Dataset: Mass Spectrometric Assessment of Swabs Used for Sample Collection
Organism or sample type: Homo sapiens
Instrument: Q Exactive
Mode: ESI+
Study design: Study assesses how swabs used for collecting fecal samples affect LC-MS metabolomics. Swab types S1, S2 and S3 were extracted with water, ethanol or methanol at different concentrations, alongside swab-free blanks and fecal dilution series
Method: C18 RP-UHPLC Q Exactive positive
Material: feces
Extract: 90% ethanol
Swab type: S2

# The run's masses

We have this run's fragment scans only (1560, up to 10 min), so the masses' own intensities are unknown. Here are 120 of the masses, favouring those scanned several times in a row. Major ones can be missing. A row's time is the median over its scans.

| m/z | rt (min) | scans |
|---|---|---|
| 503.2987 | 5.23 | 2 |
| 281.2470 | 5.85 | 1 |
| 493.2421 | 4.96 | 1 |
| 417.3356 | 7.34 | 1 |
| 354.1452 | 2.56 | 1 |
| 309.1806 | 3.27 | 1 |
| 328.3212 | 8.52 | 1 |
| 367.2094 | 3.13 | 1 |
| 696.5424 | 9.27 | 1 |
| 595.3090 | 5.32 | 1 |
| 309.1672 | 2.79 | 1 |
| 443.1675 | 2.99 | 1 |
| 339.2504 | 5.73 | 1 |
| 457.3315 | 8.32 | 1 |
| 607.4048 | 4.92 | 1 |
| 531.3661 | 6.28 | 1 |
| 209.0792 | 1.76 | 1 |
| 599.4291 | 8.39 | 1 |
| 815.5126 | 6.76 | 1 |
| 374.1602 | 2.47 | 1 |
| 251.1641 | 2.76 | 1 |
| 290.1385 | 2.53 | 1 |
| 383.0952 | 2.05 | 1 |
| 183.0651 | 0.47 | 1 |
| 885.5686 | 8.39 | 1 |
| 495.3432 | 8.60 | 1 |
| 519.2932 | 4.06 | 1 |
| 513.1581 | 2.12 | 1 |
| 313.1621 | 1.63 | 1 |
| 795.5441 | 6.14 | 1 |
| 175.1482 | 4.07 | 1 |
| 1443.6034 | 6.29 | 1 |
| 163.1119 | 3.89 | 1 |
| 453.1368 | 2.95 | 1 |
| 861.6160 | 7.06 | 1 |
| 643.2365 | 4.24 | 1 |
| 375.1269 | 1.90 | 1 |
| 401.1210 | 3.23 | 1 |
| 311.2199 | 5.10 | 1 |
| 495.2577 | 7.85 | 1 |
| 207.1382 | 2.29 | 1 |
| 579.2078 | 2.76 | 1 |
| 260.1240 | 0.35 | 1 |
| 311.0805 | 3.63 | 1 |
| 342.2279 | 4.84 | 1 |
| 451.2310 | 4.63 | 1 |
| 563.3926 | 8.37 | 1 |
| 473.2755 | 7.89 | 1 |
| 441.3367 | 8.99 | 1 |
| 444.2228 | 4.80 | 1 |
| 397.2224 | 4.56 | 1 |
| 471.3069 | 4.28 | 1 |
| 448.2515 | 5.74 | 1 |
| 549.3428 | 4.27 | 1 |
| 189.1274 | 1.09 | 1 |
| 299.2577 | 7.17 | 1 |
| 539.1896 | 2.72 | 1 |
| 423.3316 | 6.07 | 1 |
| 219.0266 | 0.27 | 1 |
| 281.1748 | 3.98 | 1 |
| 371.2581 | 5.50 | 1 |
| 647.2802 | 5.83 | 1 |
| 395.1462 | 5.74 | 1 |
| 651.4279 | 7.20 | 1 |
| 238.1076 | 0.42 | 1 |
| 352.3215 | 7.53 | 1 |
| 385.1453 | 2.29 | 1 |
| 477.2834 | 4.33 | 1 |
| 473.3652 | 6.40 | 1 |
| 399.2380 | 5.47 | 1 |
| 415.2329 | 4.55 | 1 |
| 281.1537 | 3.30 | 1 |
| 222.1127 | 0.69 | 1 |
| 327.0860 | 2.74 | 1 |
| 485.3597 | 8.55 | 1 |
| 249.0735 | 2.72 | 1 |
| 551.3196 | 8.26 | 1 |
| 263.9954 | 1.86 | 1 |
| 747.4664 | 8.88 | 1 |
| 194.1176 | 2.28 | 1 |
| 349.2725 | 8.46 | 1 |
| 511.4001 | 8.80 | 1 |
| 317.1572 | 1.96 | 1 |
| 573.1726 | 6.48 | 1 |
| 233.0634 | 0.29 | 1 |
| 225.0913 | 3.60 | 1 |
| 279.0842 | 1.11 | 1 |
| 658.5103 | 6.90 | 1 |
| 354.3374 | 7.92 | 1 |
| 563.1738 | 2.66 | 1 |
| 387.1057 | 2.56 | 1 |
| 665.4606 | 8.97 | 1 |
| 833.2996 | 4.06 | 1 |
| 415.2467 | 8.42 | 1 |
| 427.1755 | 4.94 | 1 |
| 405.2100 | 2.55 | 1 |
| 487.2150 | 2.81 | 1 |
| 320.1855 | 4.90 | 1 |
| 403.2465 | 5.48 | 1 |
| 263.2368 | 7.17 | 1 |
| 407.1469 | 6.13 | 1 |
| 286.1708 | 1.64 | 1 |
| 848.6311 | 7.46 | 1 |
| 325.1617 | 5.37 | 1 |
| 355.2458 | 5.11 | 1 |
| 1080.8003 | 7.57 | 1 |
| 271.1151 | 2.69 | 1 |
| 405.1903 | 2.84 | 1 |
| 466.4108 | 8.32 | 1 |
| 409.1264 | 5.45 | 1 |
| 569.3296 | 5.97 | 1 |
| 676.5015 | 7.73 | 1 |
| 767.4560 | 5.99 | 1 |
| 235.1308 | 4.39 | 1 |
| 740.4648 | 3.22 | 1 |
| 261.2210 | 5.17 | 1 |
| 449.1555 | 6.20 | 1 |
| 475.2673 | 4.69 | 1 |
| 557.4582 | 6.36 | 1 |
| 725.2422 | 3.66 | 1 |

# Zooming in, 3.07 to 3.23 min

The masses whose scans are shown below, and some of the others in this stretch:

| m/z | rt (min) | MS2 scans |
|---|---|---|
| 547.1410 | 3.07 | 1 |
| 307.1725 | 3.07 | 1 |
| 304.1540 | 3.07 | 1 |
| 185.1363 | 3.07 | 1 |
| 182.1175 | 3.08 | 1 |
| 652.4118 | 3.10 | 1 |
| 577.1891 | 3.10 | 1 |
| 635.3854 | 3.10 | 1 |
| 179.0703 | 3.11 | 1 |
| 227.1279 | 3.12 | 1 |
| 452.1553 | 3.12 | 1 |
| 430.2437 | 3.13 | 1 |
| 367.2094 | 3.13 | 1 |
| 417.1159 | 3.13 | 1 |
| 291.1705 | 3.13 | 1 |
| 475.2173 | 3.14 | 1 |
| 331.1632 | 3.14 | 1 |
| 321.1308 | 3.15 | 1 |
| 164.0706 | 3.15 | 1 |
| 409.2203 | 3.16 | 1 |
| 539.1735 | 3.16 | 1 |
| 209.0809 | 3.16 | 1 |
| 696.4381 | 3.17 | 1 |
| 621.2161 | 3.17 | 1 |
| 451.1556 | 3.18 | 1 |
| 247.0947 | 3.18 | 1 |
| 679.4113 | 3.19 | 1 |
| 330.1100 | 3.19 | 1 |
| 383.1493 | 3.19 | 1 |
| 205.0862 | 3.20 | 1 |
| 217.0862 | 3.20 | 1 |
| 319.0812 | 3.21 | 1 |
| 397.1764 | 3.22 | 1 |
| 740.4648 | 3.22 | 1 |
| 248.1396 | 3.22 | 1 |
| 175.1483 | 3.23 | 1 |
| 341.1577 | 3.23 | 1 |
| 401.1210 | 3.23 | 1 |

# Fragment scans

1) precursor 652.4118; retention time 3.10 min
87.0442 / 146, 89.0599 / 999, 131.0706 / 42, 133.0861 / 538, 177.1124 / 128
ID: Level 3: C28H58O15 | [M+NH4]+ | HO-PEG14-OH or isomer | OCCOCCOCCOCCOCCOCCOCCOCCOCCOCCOCCOCCOCCOCCO.
Annotated peaks: 177.1124: C8H17O4+ | 133.0861: C6H13O3+ | 131.0706: C6H11O3+ | 89.0599: C4H9O2+ | 87.0442: C4H7O2+

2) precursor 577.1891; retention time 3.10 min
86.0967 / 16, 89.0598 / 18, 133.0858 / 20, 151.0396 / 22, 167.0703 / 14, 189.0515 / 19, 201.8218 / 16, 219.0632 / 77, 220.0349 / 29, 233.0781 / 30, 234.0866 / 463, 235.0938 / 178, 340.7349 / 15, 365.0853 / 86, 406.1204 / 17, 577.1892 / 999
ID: Ion C26H34NaO13+, likely [M+Na]+ of C26H34O13; structure open. Confidence 0.96. Class: Tannins.
Ranked candidates for C26H34O13 [M+Na]+: COc1cc(C(=O)OCC2OC(Oc3c(OC)cc(CCCO)cc3OC)C(O)C(O)C2O)cc(OC)c1O (in silico) (0.20) | other (0.80)
Annotated peaks: 577.1892: C26H34NaO13+ precursor | 365.0853: C15H18NaO9+ | 235.0938: C11H16NaO4+ | 234.0866: C11H15NaO4+• | 233.0781: C11H14NaO4+ | 219.0632: C10H12NaO4+ | 151.0396: C8H7O3+ | 133.0858: C6H13O3+

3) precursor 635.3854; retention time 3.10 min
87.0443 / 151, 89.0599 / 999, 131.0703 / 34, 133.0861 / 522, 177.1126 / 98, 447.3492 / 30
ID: Elutes with scan 1, and together they fit one molecule, C28H58O15, as [M+NH4]+ there and [M+H]+ here. Likely HO-PEG14-OH, OCCOCCOCCOCCOCCOCCOCCOCCOCCOCCOCCOCCOCCOCCO or a close isomer (C28H58O15, [M+H]+). Confidence 0.81. Class: Organooxygen compounds.
Ranked candidates for C28H58O15 [M+H]+: HO-PEG14-OH, OCCOCCOCCOCCOCCOCCOCCOCCOCCOCCOCCOCCOCCOCCO (0.42) | other (0.58)
Annotated peaks: 177.1126: C8H17O4+ | 133.0861: C6H13O3+ | 89.0599: C4H9O2+ | 87.0443: C4H7O2+

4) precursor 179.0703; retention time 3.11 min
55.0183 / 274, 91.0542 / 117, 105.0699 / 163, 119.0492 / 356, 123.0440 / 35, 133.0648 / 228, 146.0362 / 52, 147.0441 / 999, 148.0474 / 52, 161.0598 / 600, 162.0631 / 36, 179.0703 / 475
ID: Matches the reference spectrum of Coniferyl aldehyde. Formula C10H10O3, ion [M+H]+, structure COc1cc(C=CC=O)ccc1O. Regioisomers cannot be ruled out by MS2.
Annotated peaks: 179.0703: C10H11O3+ precursor | 161.0598: C10H9O2+ loss of H2O | 147.0441: C9H7O2+ coumaroyl acylium | 133.0648: C9H9O+ loss of CH2O2 | 123.0440: C7H7O2+ loss of C3H4O | 119.0492: C8H7O+ loss of C2H4O2 | 105.0699: C8H9+ loss of C2H2O3 | 91.0542: C7H7+ benzyl/tropylium | 55.0183: C3H3O+

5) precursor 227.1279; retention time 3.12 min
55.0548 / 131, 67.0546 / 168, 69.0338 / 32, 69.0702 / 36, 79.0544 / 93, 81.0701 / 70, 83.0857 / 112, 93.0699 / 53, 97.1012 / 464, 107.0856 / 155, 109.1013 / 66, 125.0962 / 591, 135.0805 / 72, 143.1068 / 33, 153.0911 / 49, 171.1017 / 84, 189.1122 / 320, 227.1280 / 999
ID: The ion is C12H19O4+. Confidence 1.00.
Annotated peaks: 227.1280: C12H19O4+ precursor | 189.1122: C9H17O4+ loss of C3H2 | 171.1017: C9H15O3+ loss of C3H4O | 153.0911: C9H13O2+ loss of C3H6O2 | 143.1068: C8H15O2+ loss of C4H4O2 | 135.0805: C9H11O+ loss of C3H8O3 | 125.0962: C8H13O+ | 109.1013: C8H13+ | 107.0856: C8H11+ | 97.1012: C7H13+ | 93.0699: C7H9+ | 83.0857: C6H11+ | 81.0701: C6H9+ | 79.0544: C6H7+ | 69.0702: C5H9+ | 69.0338: C4H5O+ | 67.0546: C5H7+ | 55.0548: C4H7+

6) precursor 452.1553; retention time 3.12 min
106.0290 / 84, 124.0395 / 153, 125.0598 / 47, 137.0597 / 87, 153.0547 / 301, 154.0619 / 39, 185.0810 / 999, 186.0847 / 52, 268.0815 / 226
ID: The ion is C21H26NO10+. Confidence 0.90.
Annotated peaks: 268.0815: C12H14NO6+ | 185.0810: C9H13O4+ | 153.0547: C8H9O3+ | 137.0597: C8H9O2+ | 125.0598: C7H9O2+ | 124.0395: C6H6NO2+ | 106.0290: C6H4NO+

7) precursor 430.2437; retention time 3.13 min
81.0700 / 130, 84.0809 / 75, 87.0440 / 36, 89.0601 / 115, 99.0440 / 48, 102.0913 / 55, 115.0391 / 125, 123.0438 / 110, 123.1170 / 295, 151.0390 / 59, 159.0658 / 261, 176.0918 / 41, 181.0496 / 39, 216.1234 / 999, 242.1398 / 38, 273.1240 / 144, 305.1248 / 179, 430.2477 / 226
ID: [M+H]+ of C21H35NO8, probably COC(=O)CCC(=O)OCCN1C(C)(C)CC(OC(=O)CCC(=O)OC)CC1(C)C. Confidence 0.75.
Ranked candidates for C21H35NO8 [M+H]+: COC(=O)CCC(=O)OCCN1C(C)(C)CC(OC(=O)CCC(=O)OC)CC1(C)C (0.75) | other (0.25)
Annotated peaks: 430.2477: C21H36NO8+ precursor | 305.1248: C13H21O8+ | 216.1234: C10H18NO4+ | 176.0918: C7H14NO4+ | 159.0658: C7H11O4+ | 151.0390: C8H7O3+ | 123.1170: C9H15+ | 123.0438: C7H7O2+ | 115.0391: C5H7O3+ | 102.0913: C5H12NO+ | 99.0440: C5H7O2+ | 89.0601: C4H9O2+ | 84.0809: C5H10N+ tetrahydropyridinium (piperidine type) | 81.0700: C6H9+

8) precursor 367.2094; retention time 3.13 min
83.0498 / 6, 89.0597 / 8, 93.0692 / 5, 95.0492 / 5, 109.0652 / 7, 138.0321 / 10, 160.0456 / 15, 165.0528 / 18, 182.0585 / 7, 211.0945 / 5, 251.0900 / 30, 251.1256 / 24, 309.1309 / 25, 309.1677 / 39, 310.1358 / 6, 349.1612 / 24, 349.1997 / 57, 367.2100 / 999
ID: Best ion formula, uncertain: C18H32NaO6+. Confidence 0.87.
Annotated peaks: 367.2100: C18H32NaO6+ precursor | 349.1997: C18H30NaO5+ loss of H2O | 309.1677: C15H26NaO5+ loss of C3H6O | 309.1309: C14H22NaO6+ loss of C4H10 | 251.1256: C12H20NaO4+ | 251.0900: C11H16NaO5+ | 211.0945: C9H16NaO4+ | 182.0585: C9H10O4+• | 165.0528: C7H10NaO3+ | 138.0321: C7H6O3+• | 109.0652: C7H9O+ | 95.0492: C6H7O+ | 93.0692: C7H9+ | 89.0597: C4H9O2+ | 83.0498: C5H7O+

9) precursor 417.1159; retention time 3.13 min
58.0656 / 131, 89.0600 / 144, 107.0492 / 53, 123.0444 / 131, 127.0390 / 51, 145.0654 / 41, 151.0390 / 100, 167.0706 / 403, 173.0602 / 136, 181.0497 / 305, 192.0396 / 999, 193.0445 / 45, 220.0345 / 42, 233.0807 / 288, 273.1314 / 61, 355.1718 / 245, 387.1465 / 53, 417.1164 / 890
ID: Best ion formula, uncertain: C19H22NaO9+. A better scan would help confirm this. Confidence 0.72.
Ranked candidates for C19H22O9 [M+Na]+: COc1cc(C(O)C(CO)Oc2c(OC)cc(C(=O)O)cc2OC)ccc1O (0.22) | other (0.78)
Annotated peaks: 417.1164: C19H22NaO9+ precursor | 233.0807: C13H13O4+ | 192.0396: C8H9NaO4+• | 181.0497: C9H9O4+ | 173.0602: C11H9O2+ | 167.0706: C9H11O3+ | 151.0390: C8H7O3+ | 145.0654: C10H9O+ | 127.0390: C6H7O3+ | 123.0444: C7H7O2+ | 107.0492: C7H7O+ | 89.0600: C4H9O2+

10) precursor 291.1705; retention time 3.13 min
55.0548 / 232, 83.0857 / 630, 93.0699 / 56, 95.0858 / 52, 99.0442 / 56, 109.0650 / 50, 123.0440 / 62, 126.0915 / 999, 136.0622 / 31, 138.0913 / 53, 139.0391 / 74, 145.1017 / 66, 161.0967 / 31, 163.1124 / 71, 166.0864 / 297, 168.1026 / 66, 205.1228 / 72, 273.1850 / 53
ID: Best ion formula, uncertain: C16H23N2O3+. Confidence 0.68.
Annotated peaks: 205.1228: C13H17O2+ loss of C3H6N2O | 168.1026: C9H14NO2+ | 166.0864: C9H12NO2+ | 163.1124: C11H15O+ | 145.1017: C11H13+ | 139.0391: C7H7O3+ | 138.0913: C8H12NO+ | 126.0915: C7H12NO+ | 123.0440: C7H7O2+ | 109.0650: C7H9O+ | 99.0442: C5H7O2+ | 95.0858: C7H11+ | 93.0699: C7H9+ | 83.0857: C6H11+ | 55.0548: C4H7+

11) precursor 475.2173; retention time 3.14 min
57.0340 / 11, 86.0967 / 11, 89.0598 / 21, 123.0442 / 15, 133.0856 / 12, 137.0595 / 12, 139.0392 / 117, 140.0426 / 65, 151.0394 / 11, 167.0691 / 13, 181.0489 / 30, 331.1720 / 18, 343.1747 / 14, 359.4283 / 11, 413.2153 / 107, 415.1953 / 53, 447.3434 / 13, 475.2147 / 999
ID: Neutral losses: C5H8O4 to 343.1747. Small ions: 139.0392 C7H7O3+, 123.0442 C7H7O2+, 89.0598 C4H9O2+, 86.0967 C5H12N+, 57.0340 C3H5O+. Often a marker: 89.0598 (polyethylene glycol unit); isomers are possible. No confident formula. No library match.

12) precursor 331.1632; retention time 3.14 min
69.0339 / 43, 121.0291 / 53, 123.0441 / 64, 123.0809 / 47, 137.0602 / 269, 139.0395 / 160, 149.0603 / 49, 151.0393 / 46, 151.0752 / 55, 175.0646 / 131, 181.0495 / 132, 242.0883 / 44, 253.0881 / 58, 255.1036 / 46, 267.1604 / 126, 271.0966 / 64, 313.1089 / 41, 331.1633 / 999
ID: Best ion formula, uncertain: C16H24N2NaO4+. Confidence 0.59.
Annotated peaks: 331.1633: C16H24N2NaO4+ precursor | 267.1604: C15H23O4+ loss of CHN2Na | 181.0495: C9H9O4+ | 151.0752: C9H11O2+ | 151.0393: C8H7O3+ | 149.0603: C9H9O2+ | 139.0395: C7H7O3+ | 137.0602: C8H9O2+ | 123.0809: C8H11O+ | 123.0441: C7H7O2+ | 121.0291: C7H5O2+ | 69.0339: C4H5O+

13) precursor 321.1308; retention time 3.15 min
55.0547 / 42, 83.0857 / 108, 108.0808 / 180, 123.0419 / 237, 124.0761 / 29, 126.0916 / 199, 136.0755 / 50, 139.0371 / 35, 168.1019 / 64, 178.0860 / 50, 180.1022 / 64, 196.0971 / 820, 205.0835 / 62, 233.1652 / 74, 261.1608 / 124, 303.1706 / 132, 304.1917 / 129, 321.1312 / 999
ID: The ion is C15H22NaO6+. A better scan would help confirm this.

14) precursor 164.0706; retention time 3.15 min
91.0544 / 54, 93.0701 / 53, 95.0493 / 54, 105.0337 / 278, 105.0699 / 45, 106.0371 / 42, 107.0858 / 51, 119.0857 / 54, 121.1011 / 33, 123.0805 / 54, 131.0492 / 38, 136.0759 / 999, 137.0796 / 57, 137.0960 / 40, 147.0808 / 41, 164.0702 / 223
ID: Ion C9H10NO2+, likely [M+H]+ of C9H9NO2; structure open. Confidence 0.95.
Annotated peaks: 164.0702: C9H10NO2+ precursor | 136.0759: C8H10NO+ loss of CO | 105.0699: C8H9+ loss of CHNO2 | 105.0337: C7H5O+ loss of C2H5NO | 95.0493: C6H7O+ loss of C3H3NO | 93.0701: C7H9+ loss of C2HNO2 | 91.0544: C7H7+ loss of C2H3NO2

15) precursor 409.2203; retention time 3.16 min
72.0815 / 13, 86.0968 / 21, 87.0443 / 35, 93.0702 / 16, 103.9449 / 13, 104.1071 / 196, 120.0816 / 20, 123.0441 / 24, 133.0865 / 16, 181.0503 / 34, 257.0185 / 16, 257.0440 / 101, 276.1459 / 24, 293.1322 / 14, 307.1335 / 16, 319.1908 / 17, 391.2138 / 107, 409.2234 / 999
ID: Small ions: 133.0865 C6H13O3+, 120.0816 C8H10N+, 104.1071 C5H14NO+, 93.0702 C7H9+, 87.0443 C4H7O2+, 86.0968 C5H12N+, 72.0815 C4H10N+. Often a marker: 104.1071 (choline); isomers are possible. No confident formula. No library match.

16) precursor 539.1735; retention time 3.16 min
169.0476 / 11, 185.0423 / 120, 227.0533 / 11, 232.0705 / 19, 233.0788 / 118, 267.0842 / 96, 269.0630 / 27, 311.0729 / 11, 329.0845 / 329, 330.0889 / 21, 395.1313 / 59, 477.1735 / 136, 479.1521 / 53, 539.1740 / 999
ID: Ion C23H32NaO13+, likely [M+Na]+ of C23H32O13; structure open. Confidence 1.00.
Ranked candidates for C23H32O13 [M+Na]+: COc1cc(C=CCO)cc(OC)c1OC1OC(COC(=O)CC(C)(O)CC(=O)O)C(O)C(O)C1O (0.44) | COC(=O)CCc1ccc(OC)cc1OC1OC(COC(=O)CC(C)(O)CC(=O)O)C(O)C(O)C1O (0.05) | other (0.51)
Annotated peaks: 539.1740: C23H32NaO13+ precursor | 479.1521: C21H28NaO11+ loss of C2H4O2 | 477.1735: C22H30NaO10+ loss of CH2O3 | 395.1313: C17H24NaO9+ | 329.0845: C12H18NaO9+ | 269.0630: C10H14NaO7+ | 267.0842: C11H16NaO6+ | 233.0788: C11H14NaO4+ | 185.0423: C6H10NaO5+

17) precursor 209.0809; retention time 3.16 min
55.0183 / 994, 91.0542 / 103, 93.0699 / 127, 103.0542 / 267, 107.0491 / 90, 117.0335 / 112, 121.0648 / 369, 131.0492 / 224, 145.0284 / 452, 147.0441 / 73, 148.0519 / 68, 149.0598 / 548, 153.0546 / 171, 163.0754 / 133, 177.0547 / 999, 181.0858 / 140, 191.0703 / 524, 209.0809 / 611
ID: Sinapaldehyde, C11H12O4, [M+H]+, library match (level 2). SMILES C(C=O)=Cc1cc(OC)c(O)c(OC)c1.
Annotated peaks: 209.0809: C11H13O4+ precursor | 191.0703: C11H11O3+ loss of H2O | 177.0547: C10H9O3+ feruloyl acylium | 153.0546: C8H9O3+ loss of C3H4O | 149.0598: C9H9O2+ loss of C2H4O2 | 147.0441: C9H7O2+ coumaroyl acylium | 145.0284: C9H5O2+ | 131.0492: C9H7O+ loss of C2H6O3 | 121.0648: C8H9O+ loss of C3H4O3 | 117.0335: C8H5O+ loss of C3H8O3 | 107.0491: C7H7O+ | 103.0542: C8H7+ | 93.0699: C7H9+ | 91.0542: C7H7+ benzyl/tropylium | 55.0183: C3H3O+

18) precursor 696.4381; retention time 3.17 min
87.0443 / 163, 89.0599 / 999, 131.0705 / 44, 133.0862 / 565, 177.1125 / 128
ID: [M+NH4]+ of C30H62O16, probably HO-PEG15-OH, OCCOCCOCCOCCOCCOCCOCCOCCOCCOCCOCCOCCOCCOCCOCCO. Confidence 0.74.
Ranked candidates for C30H62O16 [M+NH4]+: HO-PEG15-OH, OCCOCCOCCOCCOCCOCCOCCOCCOCCOCCOCCOCCOCCOCCOCCO (0.74) | other (0.26)
Annotated peaks: 177.1125: C8H17O4+ | 133.0862: C6H13O3+ | 131.0705: C6H11O3+ | 89.0599: C4H9O2+ | 87.0443: C4H7O2+

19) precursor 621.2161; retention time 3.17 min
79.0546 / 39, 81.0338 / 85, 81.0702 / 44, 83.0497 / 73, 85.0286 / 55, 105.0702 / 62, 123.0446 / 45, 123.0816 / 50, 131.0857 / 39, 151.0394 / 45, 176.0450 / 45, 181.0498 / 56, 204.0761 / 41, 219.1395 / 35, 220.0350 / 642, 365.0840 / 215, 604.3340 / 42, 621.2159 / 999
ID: Ion C28H38NaO14+, likely [M+Na]+ of C28H38O14; structure open. Confidence 0.94.
Ranked candidates for C28H38O14 [M+Na]+: COc1cc(C(=O)OCC2OC(OC(C=CC3(O)C4(C)COC3(C)CC(=O)C4)CO)C(O)C(O)C2O)cc(OC)c1O (in silico) (0.06) | COc1cc(CCCO)ccc1OC(CO)COC1OC(COC(=O)c2cc(OC)c(O)c(OC)c2)C(O)C(O)C1O (in silico) (0.06) | other (0.88)
Annotated peaks: 621.2159: C28H38NaO14+ precursor | 365.0840: C15H18NaO9+ | 220.0350: C9H9NaO5+• | 181.0498: C9H9O4+ | 151.0394: C8H7O3+ | 131.0857: C10H11+ | 123.0816: C8H11O+ | 123.0446: C7H7O2+ | 105.0702: C8H9+ | 85.0286: C4H5O2+ | 83.0497: C5H7O+ | 81.0702: C6H9+ | 81.0338: C5H5O+ | 79.0546: C6H7+

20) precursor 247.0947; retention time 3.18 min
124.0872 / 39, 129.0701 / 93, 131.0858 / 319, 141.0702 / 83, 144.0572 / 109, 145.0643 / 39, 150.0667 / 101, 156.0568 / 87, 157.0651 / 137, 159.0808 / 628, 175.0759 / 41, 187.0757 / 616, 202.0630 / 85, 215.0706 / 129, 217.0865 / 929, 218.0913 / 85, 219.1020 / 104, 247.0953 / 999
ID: Best ion formula, uncertain: C12H16NaO4+. This ion alone may not settle the call. Confidence 0.87.
Annotated peaks: 247.0953: C12H16NaO4+ precursor | 187.0757: C12H11O2+ | 175.0759: C11H11O2+ | 159.0808: C11H11O+ | 157.0651: C11H9O+ | 145.0643: C10H9O+ | 144.0572: C10H8O+• | 141.0702: C11H9+ | 131.0858: C10H11+ | 129.0701: C10H9+

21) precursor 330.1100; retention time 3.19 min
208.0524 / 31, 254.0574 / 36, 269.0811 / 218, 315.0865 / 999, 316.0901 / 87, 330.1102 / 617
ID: Reads as metal adduct ion. Confidence 0.59.

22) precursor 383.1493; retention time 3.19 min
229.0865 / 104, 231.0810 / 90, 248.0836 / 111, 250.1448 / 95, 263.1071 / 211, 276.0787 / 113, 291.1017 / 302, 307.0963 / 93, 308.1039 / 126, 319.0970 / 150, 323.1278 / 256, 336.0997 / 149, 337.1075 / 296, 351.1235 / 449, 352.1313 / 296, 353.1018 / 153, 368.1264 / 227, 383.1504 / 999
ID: The ion is C22H23O6+. Confidence 1.00.
Annotated peaks: 383.1504: C22H23O6+ precursor | 368.1264: C21H20O6+• | 353.1018: C20H17O6+ loss of C2H6 | 352.1313: C21H20O5+• | 351.1235: C21H19O5+ loss of CH4O | 337.1075: C20H17O5+ loss of C2H6O | 336.0997: C20H16O5+• | 323.1278: C20H19O4+ loss of C2H4O2 | 319.0970: C20H15O4+ | 308.1039: C19H16O4+• | 307.0963: C19H15O4+ loss of C3H8O2 | 291.1017: C19H15O3+ loss of C3H8O3 | 276.0787: C18H12O3+• | 263.1071: C18H15O2+ | 248.0836: C17H12O2+• | 231.0810: C17H11O+ | 229.0865: C14H13O3+

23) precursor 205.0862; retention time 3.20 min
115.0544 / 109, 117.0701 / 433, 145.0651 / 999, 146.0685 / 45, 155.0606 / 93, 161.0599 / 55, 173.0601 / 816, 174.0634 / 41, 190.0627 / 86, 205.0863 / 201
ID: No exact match. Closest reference: Sinapyl alcohol, COc1cc(C=CCO)cc(OC)c1O ([M+H-H2O]+ 193.0859), shifted by +12.0000 (+C). (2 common, 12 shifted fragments) Ion formula C12H13O3+.
Annotated peaks: 205.0863: C12H13O3+ precursor | 173.0601: C11H9O2+ loss of CH4O | 161.0599: C10H9O2+ loss of C2H4O | 145.0651: C10H9O+ loss of C2H4O2 | 117.0701: C9H9+ loss of C3H4O3 | 115.0544: C9H7+ loss of C3H6O3

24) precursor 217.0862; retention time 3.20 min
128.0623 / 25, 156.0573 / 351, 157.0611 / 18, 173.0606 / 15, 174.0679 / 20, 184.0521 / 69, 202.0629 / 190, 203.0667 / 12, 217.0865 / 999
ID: The ion is C13H13O3+. May be an in-source fragment. Confidence 1.00.
Annotated peaks: 217.0865: C13H13O3+ precursor | 202.0629: C12H10O3+• | 184.0521: C12H8O2+• | 173.0606: C11H9O2+ loss of C2H4O | 156.0573: C11H8O+•

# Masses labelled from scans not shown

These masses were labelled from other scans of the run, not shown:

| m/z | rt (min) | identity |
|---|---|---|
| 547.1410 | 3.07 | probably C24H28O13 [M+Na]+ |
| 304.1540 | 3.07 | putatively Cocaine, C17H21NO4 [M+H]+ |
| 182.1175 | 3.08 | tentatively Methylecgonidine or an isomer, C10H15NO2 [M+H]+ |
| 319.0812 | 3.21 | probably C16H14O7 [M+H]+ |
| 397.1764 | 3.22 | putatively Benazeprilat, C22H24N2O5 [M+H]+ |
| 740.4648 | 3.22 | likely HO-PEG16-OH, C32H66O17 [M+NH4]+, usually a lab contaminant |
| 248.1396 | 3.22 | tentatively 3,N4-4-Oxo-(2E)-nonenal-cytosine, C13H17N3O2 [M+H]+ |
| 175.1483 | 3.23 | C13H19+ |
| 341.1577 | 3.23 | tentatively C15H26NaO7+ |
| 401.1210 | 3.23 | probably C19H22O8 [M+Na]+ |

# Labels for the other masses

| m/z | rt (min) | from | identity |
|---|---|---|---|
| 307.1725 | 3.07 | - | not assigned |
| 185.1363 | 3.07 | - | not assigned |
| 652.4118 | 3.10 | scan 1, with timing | probably [M+NH4]+ of the molecule that gives 635.3854 (likely HO-PEG14-OH or an isomer), usually a lab contaminant |
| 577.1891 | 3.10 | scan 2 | probably C26H34O13 [M+Na]+ |
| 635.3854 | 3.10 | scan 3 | likely HO-PEG14-OH or an isomer, C28H58O15 [M+H]+, usually a lab contaminant |
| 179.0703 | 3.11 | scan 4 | putatively Coniferyl aldehyde, C10H10O3 [M+H]+ |
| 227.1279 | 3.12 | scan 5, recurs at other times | C12H19O4+ (perhaps background, or a peak's tail) |
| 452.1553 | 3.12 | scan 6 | C21H26NO10+ |
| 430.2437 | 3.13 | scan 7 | likely COC(=O)CCC(=O)OCCN1C(C)(C)CC(OC(=O)CCC(=O)OC)CC1(C)C, C21H35NO8 [M+H]+, usually a lab contaminant |
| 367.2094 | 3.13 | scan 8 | tentatively C18H32NaO6+ |
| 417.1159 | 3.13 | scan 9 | tentatively C19H22NaO9+ |
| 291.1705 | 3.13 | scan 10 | tentatively C16H23N2O3+ |
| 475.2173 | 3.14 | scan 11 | not assigned |
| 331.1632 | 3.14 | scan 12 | tentatively C16H24N2NaO4+ |
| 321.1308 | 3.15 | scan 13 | probably C15H22NaO6+ |
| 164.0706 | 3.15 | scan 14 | probably C9H9NO2 [M+H]+ |
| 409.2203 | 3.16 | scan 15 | not assigned |
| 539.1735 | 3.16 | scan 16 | probably C23H32O13 [M+Na]+ |
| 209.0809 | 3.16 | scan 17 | putatively Sinapaldehyde, C11H12O4 [M+H]+ |
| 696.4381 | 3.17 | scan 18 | likely HO-PEG15-OH, C30H62O16 [M+NH4]+, usually a lab contaminant |
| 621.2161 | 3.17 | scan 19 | probably C28H38O14 [M+Na]+ |
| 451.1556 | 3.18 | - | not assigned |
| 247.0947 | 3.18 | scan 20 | tentatively C12H16NaO4+ |
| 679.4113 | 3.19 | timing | probably [M+H]+ of the molecule that gives 696.4381 (likely HO-PEG15-OH), usually a lab contaminant |
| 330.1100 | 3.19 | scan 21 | probably a metal adduct ion |
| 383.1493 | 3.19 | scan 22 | C22H23O6+ |
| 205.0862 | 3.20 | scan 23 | C12H13O3+ |
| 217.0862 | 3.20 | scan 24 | C13H13O3+ |

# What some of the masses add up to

- At 3.10 min, 2 masses probably come from one molecule, likely HO-PEG14-OH or an isomer (C28H58O15), usually a lab contaminant: 635.3854 [M+H]+ and 652.4118 [M+NH4]+.
- At 3.17 min, 2 masses probably come from one molecule, likely HO-PEG15-OH (C30H62O16), usually a lab contaminant: 696.4381 [M+NH4]+ and 679.4113 [M+H]+.